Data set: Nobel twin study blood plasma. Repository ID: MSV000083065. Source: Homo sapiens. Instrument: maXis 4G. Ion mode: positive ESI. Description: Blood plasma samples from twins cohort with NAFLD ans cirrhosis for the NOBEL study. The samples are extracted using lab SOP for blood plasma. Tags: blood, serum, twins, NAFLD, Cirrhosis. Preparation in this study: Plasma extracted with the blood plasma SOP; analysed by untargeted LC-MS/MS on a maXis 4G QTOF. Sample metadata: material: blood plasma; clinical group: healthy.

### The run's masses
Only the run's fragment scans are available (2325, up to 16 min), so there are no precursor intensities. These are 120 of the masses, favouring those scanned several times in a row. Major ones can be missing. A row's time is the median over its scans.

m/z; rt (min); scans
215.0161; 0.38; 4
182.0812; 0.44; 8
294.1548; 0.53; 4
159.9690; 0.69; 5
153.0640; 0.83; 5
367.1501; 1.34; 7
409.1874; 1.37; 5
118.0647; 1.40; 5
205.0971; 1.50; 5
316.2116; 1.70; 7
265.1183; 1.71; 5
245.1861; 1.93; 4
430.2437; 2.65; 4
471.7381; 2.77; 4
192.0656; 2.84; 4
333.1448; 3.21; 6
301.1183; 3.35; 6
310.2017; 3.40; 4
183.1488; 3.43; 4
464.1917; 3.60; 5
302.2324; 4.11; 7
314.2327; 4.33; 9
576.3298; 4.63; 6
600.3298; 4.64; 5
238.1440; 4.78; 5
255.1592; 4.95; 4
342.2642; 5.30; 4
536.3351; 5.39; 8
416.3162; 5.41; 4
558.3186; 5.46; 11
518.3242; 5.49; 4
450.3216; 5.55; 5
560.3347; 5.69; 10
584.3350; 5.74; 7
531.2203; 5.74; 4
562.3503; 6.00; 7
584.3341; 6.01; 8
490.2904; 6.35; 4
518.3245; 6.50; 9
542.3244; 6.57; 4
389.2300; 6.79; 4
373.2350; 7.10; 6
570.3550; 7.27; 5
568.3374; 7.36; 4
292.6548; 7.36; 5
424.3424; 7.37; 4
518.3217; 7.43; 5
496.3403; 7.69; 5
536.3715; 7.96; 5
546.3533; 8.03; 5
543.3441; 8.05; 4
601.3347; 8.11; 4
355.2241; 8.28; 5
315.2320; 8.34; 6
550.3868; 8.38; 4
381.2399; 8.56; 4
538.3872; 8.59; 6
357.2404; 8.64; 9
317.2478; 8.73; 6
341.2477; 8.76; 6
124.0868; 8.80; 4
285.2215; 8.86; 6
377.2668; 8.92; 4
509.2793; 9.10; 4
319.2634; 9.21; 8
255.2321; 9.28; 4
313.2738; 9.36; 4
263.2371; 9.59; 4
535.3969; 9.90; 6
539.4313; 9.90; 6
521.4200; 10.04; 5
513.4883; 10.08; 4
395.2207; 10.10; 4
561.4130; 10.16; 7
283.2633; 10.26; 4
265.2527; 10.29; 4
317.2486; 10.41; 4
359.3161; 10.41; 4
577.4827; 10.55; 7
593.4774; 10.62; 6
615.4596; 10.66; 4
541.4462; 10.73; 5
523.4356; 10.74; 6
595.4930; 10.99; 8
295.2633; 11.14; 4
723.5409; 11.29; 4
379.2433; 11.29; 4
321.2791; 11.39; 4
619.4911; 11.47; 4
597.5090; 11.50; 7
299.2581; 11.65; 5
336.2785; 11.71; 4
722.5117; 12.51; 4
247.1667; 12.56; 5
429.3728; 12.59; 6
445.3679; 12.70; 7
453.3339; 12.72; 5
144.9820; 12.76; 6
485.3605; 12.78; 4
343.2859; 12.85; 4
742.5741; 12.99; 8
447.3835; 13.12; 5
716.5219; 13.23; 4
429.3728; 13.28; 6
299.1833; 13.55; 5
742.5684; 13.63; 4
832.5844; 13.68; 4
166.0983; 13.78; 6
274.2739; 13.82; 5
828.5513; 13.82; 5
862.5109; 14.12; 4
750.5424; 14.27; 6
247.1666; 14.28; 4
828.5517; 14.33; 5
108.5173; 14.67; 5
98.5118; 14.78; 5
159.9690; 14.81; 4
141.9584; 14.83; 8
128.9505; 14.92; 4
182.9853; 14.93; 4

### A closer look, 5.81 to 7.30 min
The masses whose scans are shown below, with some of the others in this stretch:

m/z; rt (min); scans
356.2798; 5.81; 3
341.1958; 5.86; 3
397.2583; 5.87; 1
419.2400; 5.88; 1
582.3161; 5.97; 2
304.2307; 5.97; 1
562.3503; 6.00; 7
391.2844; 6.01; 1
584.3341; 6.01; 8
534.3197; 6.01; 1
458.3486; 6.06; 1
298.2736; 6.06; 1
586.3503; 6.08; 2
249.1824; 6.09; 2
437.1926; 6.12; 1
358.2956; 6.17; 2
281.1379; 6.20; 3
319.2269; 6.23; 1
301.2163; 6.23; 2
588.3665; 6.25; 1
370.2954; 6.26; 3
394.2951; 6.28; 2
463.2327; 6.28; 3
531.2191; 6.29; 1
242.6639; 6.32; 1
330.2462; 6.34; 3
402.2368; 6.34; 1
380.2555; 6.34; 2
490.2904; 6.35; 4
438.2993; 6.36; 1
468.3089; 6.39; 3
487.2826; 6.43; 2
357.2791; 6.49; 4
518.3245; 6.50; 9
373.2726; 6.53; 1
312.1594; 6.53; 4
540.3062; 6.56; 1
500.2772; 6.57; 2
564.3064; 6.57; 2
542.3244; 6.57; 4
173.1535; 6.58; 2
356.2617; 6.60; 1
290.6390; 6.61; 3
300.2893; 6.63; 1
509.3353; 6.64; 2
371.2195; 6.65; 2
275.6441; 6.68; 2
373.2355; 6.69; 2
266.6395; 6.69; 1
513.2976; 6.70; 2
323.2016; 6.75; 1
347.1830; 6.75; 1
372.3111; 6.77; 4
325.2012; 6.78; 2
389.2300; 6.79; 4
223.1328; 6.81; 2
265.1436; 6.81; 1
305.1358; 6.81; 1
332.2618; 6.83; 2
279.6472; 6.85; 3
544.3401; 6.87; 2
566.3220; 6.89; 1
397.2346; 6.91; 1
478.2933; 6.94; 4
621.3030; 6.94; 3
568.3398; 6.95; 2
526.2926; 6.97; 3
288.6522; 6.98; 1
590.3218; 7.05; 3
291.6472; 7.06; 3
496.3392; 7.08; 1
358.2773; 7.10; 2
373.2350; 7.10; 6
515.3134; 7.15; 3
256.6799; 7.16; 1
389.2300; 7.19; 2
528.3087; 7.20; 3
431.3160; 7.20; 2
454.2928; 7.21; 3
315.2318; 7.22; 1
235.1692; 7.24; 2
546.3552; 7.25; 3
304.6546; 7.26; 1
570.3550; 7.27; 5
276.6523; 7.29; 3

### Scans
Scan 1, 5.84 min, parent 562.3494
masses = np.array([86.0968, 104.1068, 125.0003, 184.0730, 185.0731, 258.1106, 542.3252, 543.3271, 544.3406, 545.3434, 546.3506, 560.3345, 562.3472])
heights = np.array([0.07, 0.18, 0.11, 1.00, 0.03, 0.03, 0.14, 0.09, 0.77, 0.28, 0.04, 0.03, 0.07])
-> Likely the lipid PC 20:2 (C28H52NO8P, [M+H]+). (p = 0.79).
Peak formulas, by exact mass: 86.0968 C5H12N+; 104.1068 C5H14NO+; 125.0003 C2H6O4P+; 184.0730 C5H15NO4P+; 544.3406 C28H51NO7P+; 562.3472 C28H53NO8P+ precursor

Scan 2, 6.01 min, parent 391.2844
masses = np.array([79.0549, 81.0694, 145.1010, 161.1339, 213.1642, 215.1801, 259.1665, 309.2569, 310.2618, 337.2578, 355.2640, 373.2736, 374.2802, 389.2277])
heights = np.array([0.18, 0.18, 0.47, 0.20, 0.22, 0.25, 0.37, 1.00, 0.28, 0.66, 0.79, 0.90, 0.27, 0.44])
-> Tentatively 12-Ketolithocholic acid, CC(CCC(=O)O)C1CCC2C3CCC4CC(O)CCC4(C)C3CC(=O)C12C or a related isomer (C24H38O4, [M+H]+).

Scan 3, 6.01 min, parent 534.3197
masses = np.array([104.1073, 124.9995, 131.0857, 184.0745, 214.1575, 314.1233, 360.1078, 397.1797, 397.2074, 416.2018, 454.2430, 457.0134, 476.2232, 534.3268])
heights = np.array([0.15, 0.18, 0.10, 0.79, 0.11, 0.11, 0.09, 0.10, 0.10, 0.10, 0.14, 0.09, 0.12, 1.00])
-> By mass alone: 131.0857 C10H11+, 104.1073 C5H14NO+. Commonly read as 104.1073 (choline), though other structures fit.

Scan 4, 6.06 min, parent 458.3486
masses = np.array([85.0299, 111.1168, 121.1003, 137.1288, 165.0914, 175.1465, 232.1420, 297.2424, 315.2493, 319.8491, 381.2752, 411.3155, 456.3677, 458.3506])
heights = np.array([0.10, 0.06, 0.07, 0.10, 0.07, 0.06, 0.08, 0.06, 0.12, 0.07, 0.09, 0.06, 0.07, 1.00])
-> By mass alone: 165.0914 C10H13O2+, 121.1003 C9H13+, 111.1168 C8H15+.

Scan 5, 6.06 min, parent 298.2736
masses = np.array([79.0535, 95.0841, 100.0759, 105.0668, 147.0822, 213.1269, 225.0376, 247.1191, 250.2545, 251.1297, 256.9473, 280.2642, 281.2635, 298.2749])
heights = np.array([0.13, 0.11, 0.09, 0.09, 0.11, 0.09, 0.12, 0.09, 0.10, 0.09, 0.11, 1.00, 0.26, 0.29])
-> The ion is C18H36NO2+. (p = 0.98).
Peak formulas, by exact mass: 79.0535 C6H7+; 100.0759 C5H10NO+; 280.2642 C18H34NO+; 298.2749 C18H36NO2+ precursor

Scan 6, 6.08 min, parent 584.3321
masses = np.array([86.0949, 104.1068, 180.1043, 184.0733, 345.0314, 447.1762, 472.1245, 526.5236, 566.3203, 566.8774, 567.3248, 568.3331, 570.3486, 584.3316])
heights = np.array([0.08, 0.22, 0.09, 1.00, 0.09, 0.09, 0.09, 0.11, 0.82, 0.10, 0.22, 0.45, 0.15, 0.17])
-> This mass peaks at the same time as that of scan 1, and the two masses fit one molecule, C28H52NO8P, as [M+H]+ there and [M+Na]+ here. The ion is then C28H52NNaO8P+.
Peak formulas, by exact mass: 104.1068 C5H14NO+; 566.3203 C28H50NNaO7P+

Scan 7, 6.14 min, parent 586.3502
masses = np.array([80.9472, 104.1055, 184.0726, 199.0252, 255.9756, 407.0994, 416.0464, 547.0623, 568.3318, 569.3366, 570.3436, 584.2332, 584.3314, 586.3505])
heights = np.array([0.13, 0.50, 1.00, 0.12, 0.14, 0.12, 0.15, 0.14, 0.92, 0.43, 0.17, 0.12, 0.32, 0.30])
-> Tentatively the lipid PC 22:4 (C30H52NO8P, [M+H]+).

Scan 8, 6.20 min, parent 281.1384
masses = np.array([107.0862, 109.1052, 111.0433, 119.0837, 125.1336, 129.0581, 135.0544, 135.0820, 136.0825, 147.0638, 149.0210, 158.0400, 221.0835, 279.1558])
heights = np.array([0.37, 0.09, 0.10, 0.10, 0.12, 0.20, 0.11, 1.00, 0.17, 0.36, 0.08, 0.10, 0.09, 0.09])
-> Best ion formula, uncertain: C15H21O5+. A better scan would help confirm this. Much of the strong signal is not assigned to this ion.

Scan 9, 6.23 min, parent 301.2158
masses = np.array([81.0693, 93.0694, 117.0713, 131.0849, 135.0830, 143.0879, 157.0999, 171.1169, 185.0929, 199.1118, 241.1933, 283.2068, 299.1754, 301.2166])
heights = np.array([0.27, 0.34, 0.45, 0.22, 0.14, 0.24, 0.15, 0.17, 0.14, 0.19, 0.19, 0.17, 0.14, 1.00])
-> Best ion formula, uncertain: C20H29O2+.

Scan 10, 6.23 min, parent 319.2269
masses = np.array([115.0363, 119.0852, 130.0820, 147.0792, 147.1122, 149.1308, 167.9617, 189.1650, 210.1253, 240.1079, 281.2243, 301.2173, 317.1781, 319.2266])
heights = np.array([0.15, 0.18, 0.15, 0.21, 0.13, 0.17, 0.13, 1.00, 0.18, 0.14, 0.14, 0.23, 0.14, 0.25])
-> The ion is C20H31O3+.

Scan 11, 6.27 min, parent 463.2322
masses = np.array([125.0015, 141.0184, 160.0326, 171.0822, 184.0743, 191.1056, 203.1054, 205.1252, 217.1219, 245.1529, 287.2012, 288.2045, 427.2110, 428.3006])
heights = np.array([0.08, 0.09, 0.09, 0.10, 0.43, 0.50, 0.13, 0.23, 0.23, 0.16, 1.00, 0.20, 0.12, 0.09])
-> Precursor loses 2 H2O to 427.2110. By mass alone: 141.0184 C6H5O4+.

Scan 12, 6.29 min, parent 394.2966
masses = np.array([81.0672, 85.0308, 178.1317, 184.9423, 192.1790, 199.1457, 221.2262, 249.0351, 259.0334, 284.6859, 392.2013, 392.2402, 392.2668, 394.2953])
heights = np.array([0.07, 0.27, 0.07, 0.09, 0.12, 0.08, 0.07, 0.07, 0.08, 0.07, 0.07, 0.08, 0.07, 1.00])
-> Best ion formula, uncertain: C23H40NO4+. A better scan would help confirm this.

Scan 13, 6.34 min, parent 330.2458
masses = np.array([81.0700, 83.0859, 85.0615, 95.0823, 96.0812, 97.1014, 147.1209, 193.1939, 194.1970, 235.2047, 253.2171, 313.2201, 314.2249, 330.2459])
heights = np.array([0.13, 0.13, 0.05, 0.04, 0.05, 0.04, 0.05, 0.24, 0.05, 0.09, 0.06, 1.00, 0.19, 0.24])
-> Best ion formula, uncertain: C18H36NO2S+. A better scan would help confirm this. (p = 0.75).
Peak formulas, by exact mass: 81.0700 C6H9+; 83.0859 C6H11+; 96.0812 C6H10N+; 97.1014 C7H13+; 147.1209 C8H19S+; 193.1939 C14H25+; 235.2047 C16H27O+; 313.2201 C18H33O2S+; 330.2459 C18H36NO2S+ precursor

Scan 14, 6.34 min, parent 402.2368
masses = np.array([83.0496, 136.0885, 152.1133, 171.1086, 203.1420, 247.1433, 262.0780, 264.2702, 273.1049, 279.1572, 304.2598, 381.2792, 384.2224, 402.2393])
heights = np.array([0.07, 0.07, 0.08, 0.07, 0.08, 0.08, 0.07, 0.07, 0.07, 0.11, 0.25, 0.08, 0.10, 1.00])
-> Best ion formula, uncertain: C18H38NNaO5P+. A better scan would help confirm this.

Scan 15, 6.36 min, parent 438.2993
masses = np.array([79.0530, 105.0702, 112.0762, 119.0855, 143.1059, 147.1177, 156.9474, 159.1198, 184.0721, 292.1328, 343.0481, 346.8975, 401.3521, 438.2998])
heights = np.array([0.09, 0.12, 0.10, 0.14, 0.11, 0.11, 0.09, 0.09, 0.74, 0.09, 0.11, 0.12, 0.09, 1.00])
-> Ion C21H45NO6P+, likely [M+H]+ of C21H44NO6P; structure open. A better scan would help confirm this. (p = 0.71).
Peak formulas, by exact mass: 105.0702 C8H9+; 112.0762 C6H10NO+; 119.0855 C9H11+; 143.1059 C8H15O2+; 184.0721 C5H15NO4P+; 438.2998 C21H45NO6P+ precursor

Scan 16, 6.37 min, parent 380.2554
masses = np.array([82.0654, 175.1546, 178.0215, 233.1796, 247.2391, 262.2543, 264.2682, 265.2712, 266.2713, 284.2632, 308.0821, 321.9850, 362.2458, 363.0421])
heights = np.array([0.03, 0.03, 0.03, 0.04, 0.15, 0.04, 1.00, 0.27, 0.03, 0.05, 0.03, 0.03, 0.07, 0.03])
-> The ion is C18H39NO5P+.

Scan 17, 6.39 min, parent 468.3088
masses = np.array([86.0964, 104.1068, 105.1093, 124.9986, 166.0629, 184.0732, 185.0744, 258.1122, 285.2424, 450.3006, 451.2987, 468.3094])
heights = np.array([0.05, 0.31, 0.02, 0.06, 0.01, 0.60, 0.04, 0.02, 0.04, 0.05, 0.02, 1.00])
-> [M+H]+ of LPC 14:0, C22H46NO7P (rule-based lipid annotation).
Peak formulas, by exact mass: 86.0964 C5H12N+; 104.1068 C5H14NO+; 184.0732 C5H15NO4P+; 285.2424 C17H33O3+; 468.3094 C22H47NO7P+ precursor

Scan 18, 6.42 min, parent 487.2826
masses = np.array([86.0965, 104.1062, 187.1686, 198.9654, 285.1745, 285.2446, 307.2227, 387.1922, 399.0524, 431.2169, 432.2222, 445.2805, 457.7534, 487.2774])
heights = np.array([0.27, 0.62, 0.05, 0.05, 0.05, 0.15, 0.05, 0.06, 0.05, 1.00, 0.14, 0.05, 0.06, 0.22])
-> By mass alone: 104.1062 C5H14NO+, 86.0965 C5H12N+. Commonly read as 104.1062 (choline), 86.0965 (leucine or isoleucine immonium), though other structures fit.

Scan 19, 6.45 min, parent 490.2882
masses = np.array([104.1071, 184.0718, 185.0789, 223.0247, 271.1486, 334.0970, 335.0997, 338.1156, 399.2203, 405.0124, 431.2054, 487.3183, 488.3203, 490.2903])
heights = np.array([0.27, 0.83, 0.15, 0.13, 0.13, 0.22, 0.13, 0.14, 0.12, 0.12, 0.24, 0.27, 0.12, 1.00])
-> Appears at about the same time as scan 17, and the two masses fit one molecule, C22H46NO7P, as [M+H]+ there and [M+Na]+ here. So this ion is probably C22H46NNaO7P+.

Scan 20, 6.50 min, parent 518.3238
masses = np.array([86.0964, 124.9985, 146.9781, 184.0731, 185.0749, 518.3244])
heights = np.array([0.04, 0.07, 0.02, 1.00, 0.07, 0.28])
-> Ion C26H49NO7P+, likely [M+H]+ of C26H48NO7P; structure open. (p = 0.75). Class: Glycerophospholipids.
Peak formulas, by exact mass: 86.0964 C5H12N+; 184.0731 C5H15NO4P+; 518.3244 C26H49NO7P+ precursor

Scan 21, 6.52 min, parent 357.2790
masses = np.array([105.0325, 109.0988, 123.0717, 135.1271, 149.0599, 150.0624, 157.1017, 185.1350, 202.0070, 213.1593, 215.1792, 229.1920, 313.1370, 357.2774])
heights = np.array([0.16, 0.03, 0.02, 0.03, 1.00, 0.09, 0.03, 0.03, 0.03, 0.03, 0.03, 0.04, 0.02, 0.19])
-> Best ion formula, uncertain: C24H37O2+. (p = 0.80).
Peak formulas, by exact mass: 105.0325 C7H5O+; 149.0599 C9H9O2+; 357.2774 C24H37O2+ precursor
Possible structures for C24H36O2 [M+H]+ (probability): CCCC(CCC1C(C)CCCC1(C)C)OC(=O)C=Cc1ccccc1 (14%); something else (86%)

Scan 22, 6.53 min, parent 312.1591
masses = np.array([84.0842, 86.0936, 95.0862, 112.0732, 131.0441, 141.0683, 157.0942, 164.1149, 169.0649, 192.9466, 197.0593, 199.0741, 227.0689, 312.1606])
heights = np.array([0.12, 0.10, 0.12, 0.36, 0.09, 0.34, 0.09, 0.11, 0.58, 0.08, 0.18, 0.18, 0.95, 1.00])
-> The ion is C19H22NO3+. (p = 0.98). Class: Benzodioxoles.
Peak formulas, by exact mass: 95.0862 C7H11+; 169.0649 C12H9O+; 197.0593 C13H9O2+; 199.0741 C13H11O2+; 227.0689 C14H11O3+; 312.1606 C19H22NO3+ precursor

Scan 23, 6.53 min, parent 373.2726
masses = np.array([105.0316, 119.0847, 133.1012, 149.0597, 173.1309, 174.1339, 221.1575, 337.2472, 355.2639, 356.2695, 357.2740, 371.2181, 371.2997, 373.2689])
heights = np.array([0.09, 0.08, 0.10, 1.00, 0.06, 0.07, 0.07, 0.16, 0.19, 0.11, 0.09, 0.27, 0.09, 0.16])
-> Best ion formula, uncertain: C24H37O3+. (p = 0.66).
Peak formulas, by exact mass: 119.0847 C9H11+; 133.1012 C10H13+; 149.0597 C9H9O2+; 355.2639 C24H35O2+; 356.2695 C24H36O2+•; 373.2689 C24H37O3+ precursor

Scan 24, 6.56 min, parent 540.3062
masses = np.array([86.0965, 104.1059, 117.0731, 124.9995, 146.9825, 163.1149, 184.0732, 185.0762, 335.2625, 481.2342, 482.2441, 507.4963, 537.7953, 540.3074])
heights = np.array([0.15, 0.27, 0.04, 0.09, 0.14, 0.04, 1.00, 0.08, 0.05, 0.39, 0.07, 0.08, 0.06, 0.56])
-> Elutes with scan 20, and together they fit one molecule, C26H48NO7P, as [M+H]+ there and [M+Na]+ here. The ion is then C26H48NNaO7P+.
Peak formulas, by exact mass: 86.0965 C5H12N+; 104.1059 C5H14NO+; 146.9825 C2H5NaO4P+

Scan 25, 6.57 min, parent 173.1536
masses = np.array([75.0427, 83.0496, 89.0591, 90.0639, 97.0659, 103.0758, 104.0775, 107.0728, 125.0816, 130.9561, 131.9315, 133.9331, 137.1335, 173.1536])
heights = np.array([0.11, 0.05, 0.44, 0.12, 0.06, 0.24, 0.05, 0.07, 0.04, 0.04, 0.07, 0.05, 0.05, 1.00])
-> Ion C10H21O2+, likely [M+H]+ of C10H20O2; structure open. (p = 0.91).
Peak formulas, by exact mass: 83.0496 C5H7O+; 103.0758 C5H11O2+; 173.1536 C10H21O2+ precursor
Possible structures for C10H20O2 [M+H]+ (probability): Capric acid, CCCCCCCCCC(=O)O (33%); Methyl nonanoate, CCCCCCCCC(=O)OC (25%); something else (42%)

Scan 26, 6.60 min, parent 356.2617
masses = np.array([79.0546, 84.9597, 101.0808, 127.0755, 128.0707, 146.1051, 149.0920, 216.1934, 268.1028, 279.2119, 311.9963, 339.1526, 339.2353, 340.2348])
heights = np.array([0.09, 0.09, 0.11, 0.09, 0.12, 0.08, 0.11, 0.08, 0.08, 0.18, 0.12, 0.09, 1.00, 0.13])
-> Best ion formula, uncertain: C20H38NO2S+. A better scan would help confirm this. (p = 0.78).
Peak formulas, by exact mass: 79.0546 C6H7+; 127.0755 C7H11O2+; 128.0707 C6H10NO2+; 339.2353 C20H35O2S+

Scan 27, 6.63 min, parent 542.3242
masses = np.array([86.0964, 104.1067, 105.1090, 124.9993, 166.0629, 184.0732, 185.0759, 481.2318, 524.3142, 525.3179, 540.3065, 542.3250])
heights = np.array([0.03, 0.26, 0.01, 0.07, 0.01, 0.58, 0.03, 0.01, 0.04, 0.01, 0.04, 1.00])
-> Lipid: LPC 20:5 (C28H48NO7P, [M+H]+).
Peak formulas, by exact mass: 86.0964 C5H12N+; 104.1067 C5H14NO+; 124.9993 C2H6O4P+; 184.0732 C5H15NO4P+; 524.3142 C28H47NO6P+; 542.3250 C28H49NO7P+ precursor

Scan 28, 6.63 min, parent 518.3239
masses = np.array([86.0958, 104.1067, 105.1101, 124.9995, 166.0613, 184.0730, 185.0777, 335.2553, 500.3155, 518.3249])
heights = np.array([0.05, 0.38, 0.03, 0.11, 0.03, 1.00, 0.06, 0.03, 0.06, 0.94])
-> Level 3: LPC 18:3 | C26H48NO7P | [M+H]+.
Peak formulas, by exact mass: 86.0958 C5H12N+; 104.1067 C5H14NO+; 124.9995 C2H6O4P+; 184.0730 C5H15NO4P+; 518.3249 C26H49NO7P+ precursor

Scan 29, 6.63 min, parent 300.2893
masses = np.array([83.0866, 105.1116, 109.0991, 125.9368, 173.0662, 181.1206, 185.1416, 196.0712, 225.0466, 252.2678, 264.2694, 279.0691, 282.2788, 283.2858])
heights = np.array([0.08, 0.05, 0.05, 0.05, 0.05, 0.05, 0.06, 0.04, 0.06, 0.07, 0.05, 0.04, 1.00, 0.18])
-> Ion C18H38NO2+, likely [M+H]+ of C18H37NO2; structure open. (p = 0.90).
Peak formulas, by exact mass: 252.2678 C17H34N+; 282.2788 C18H36NO+

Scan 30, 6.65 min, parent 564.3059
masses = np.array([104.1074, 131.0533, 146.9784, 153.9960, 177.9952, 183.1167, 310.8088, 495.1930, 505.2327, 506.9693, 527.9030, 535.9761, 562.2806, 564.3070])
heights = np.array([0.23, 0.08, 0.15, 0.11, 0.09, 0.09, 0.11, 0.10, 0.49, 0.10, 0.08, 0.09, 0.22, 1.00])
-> Appears at about the same time as scan 27, and together they fit one molecule, C28H48NO7P, as [M+H]+ there and [M+Na]+ here. Tentatively the lipid LPC 20:5 (C28H48NO7P, [M+Na]+).

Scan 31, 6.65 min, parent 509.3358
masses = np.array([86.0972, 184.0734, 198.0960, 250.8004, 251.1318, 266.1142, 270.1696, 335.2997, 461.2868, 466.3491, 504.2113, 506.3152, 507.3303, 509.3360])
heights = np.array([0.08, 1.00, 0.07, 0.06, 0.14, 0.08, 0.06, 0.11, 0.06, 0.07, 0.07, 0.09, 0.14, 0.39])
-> Best ion formula, uncertain: C24H50N2O7P+. (p = 0.62).
Peak formulas, by exact mass: 86.0972 C5H12N+; 184.0734 C5H15NO4P+; 266.1142 C10H21NO5P+; 270.1696 C14H24NO4+
Possible structures for C24H49N2O7P [M+H]+ (probability): CCCCCCCCCCCCCCCC(=O)NC(COP(=O)([O-])OCC[N+](C)(C)C)C(=O)O (39%); something else (61%)

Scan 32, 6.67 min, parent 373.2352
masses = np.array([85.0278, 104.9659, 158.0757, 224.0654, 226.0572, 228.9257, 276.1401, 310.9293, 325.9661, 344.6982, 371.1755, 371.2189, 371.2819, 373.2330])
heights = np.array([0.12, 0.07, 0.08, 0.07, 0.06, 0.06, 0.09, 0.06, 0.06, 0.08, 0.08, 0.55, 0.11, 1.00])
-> Best ion formula, uncertain: C21H34NaO4+.

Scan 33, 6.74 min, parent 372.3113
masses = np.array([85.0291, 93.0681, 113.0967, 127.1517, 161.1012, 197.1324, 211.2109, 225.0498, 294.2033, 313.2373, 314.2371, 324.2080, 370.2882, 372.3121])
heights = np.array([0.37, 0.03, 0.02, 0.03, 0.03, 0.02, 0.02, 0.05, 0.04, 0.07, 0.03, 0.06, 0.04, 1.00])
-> The ion is C21H42NO4+. (p = 0.99). Class: Fatty Acyls.
Peak formulas, by exact mass: 85.0291 C4H5O2+; 113.0967 C7H13O+; 197.1324 C15H17+; 313.2373 C18H33O4+; 372.3121 C21H42NO4+ precursor

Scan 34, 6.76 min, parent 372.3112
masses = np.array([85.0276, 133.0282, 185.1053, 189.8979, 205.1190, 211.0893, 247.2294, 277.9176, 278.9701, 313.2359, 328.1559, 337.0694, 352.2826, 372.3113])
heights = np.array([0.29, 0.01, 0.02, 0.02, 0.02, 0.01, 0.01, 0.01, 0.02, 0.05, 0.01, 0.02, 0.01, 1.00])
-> The ion is C21H42NO4+. (p = 0.98). Class: Fatty Acyls.
Peak formulas, by exact mass: 85.0276 C4H5O2+; 313.2359 C18H33O4+; 372.3113 C21H42NO4+ precursor

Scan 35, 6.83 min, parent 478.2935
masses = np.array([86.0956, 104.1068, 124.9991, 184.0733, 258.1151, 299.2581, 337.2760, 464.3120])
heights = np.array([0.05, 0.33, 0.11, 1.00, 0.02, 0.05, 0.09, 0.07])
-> The ion is C23H45NO7P+. (p = 1.00).
Peak formulas, by exact mass: 86.0956 C5H12N+; 104.1068 C5H14NO+; 124.9991 C2H6O4P+; 184.0733 C5H15NO4P+; 299.2581 C18H35O3+

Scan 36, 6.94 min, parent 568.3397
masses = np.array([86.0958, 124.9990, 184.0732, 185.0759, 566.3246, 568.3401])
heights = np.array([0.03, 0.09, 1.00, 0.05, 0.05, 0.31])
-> The ion is C30H51NO7P+. (p = 0.99). Class: Glycerophospholipids.
Peak formulas, by exact mass: 124.9990 C2H6O4P+; 184.0732 C5H15NO4P+; 568.3401 C30H51NO7P+ precursor

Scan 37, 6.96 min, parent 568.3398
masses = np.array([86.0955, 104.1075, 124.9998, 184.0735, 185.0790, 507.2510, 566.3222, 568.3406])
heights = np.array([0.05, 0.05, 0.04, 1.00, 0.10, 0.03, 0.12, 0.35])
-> [M+H]+ of LPC 22:6, C30H50NO7P (rule-based lipid annotation). The chain is known only by its carbons and double bonds.
Peak formulas, by exact mass: 86.0955 C5H12N+; 104.1075 C5H14NO+; 184.0735 C5H15NO4P+; 568.3406 C30H51NO7P+ precursor

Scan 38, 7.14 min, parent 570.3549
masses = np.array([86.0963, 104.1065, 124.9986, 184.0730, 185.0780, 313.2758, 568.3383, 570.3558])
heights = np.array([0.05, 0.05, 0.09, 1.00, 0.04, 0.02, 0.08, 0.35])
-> Level 3: LPC 22:5 | C30H52NO7P | [M+H]+.
Peak formulas, by exact mass: 86.0963 C5H12N+; 104.1065 C5H14NO+; 124.9986 C2H6O4P+; 184.0730 C5H15NO4P+; 570.3558 C30H53NO7P+ precursor

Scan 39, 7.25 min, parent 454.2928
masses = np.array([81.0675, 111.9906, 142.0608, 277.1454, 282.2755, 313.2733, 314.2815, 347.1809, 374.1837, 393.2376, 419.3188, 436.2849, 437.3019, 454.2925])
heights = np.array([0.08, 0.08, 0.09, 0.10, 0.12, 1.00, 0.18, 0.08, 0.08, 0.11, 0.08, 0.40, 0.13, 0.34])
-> The ion is C21H45NO7P+. (p = 1.00).
Peak formulas, by exact mass: 313.2733 C19H37O3+; 454.2925 C21H45NO7P+ precursor

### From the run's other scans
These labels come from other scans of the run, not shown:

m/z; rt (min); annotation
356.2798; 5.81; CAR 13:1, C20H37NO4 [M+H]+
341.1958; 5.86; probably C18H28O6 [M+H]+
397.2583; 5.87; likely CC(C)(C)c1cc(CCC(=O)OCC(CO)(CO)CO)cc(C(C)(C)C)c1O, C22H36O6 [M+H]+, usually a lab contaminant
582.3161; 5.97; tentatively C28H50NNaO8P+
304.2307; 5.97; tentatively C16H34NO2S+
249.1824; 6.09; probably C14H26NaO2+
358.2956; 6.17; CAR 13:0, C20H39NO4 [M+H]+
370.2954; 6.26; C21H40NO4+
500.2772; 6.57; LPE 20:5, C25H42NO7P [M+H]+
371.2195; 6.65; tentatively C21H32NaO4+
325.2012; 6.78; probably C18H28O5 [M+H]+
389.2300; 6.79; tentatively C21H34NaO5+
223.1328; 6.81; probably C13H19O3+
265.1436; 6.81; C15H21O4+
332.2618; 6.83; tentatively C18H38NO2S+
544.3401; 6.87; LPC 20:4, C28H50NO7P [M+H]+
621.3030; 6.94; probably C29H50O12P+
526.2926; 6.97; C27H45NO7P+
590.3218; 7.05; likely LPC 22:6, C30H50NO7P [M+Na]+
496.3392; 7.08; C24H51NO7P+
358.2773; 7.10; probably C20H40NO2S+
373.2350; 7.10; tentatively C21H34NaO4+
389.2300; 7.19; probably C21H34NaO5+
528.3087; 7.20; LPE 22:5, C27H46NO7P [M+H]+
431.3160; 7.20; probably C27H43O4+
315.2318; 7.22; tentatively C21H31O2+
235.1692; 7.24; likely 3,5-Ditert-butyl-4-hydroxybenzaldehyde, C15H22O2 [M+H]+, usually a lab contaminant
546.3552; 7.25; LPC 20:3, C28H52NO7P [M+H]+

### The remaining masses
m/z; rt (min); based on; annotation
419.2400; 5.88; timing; probably [M+Na]+ of the molecule that gives 397.2583 (C22H36O6), usually a lab contaminant
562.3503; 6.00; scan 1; likely PC 20:2, C28H52NO8P [M+H]+
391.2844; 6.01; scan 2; tentatively 12-Ketolithocholic acid or an isomer, C24H38O4 [M+H]+
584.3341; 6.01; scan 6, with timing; probably [M+Na]+ of the molecule that gives 562.3503 (likely PC 20:2)
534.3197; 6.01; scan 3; no label
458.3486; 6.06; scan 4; no label
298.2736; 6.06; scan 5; C18H36NO2+
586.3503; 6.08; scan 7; tentatively PC 22:4, C30H52NO8P [M+H]+
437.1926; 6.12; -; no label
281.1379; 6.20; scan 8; tentatively C15H21O5+ (the spectrum may be mixed)
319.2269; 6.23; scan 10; probably C20H31O3+
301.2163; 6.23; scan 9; tentatively C20H29O2+
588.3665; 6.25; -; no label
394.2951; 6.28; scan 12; tentatively C23H40NO4+
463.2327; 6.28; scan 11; no label
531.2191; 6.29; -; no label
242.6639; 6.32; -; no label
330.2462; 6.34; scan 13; tentatively C18H36NO2S+
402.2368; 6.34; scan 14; tentatively C18H38NNaO5P+
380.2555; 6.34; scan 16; probably C18H39NO5P+
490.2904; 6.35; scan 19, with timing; probably [M+Na]+ of the molecule that gives 468.3089 (LPC 14:0)
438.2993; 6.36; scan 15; probably C21H44NO6P [M+H]+
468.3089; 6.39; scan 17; LPC 14:0, C22H46NO7P [M+H]+
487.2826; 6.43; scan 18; no label
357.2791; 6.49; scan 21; tentatively C24H37O2+
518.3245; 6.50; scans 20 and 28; LPC 18:3, C26H48NO7P [M+H]+
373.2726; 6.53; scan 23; tentatively C24H37O3+
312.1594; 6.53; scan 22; C19H22NO3+
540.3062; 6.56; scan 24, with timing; probably [M+Na]+ of the molecule that gives 518.3245 (LPC 18:3)
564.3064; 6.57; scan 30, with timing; probably [M+Na]+ of the molecule that gives 542.3244 (LPC 20:5)
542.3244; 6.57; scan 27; LPC 20:5, C28H48NO7P [M+H]+
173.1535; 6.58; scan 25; probably C10H20O2 [M+H]+
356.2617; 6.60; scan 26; tentatively C20H38NO2S+
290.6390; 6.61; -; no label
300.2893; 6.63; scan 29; probably C18H37NO2 [M+H]+
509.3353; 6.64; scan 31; tentatively C24H50N2O7P+
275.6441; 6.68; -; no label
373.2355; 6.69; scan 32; tentatively C21H34NaO4+
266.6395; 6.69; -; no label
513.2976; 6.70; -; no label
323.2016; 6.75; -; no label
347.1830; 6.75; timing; probably [M+Na]+ of the molecule that gives 325.2012 (C18H28O5)
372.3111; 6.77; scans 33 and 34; C21H42NO4+
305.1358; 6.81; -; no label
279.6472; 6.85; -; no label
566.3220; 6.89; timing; probably [M+Na]+ of the molecule that gives 544.3401 (LPC 20:4)
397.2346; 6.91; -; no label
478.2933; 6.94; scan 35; C23H45NO7P+
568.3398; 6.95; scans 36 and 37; LPC 22:6, C30H50NO7P [M+H]+
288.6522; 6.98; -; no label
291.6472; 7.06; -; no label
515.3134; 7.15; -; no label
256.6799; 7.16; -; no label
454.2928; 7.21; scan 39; C21H45NO7P+
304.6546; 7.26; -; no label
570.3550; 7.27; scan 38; LPC 22:5, C30H52NO7P [M+H]+
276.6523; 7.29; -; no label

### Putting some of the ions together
- At 5.87 min, 2 masses probably come from one molecule, likely CC(C)(C)c1cc(CCC(=O)OCC(CO)(CO)CO)cc(C(C)(C)C)c1O (C22H36O6), usually a lab contaminant: 397.2583 [M+H]+ and 419.2400 [M+Na]+.
- At 6.00 min, 2 masses probably come from one molecule, likely PC 20:2 (C28H52NO8P): 562.3503 [M+H]+ and 584.3341 [M+Na]+.
- At 6.39 min, 2 masses probably come from one molecule, LPC 14:0 (C22H46NO7P): 468.3089 [M+H]+ and 490.2904 [M+Na]+.
- At 6.50 min, 2 masses probably come from one molecule, LPC 18:3 (C26H48NO7P): 518.3245 [M+H]+ and 540.3062 [M+Na]+.
- At 6.57 min, 2 masses probably come from one molecule, LPC 20:5 (C28H48NO7P): 542.3244 [M+H]+ and 564.3064 [M+Na]+.
- At 6.78 min, 2 masses probably come from one molecule, C18H28O5: 325.2012 [M+H]+ and 347.1830 [M+Na]+.
- At 6.87 min, 2 masses probably come from one molecule, LPC 20:4 (C28H50NO7P): 544.3401 [M+H]+ and 566.3220 [M+Na]+.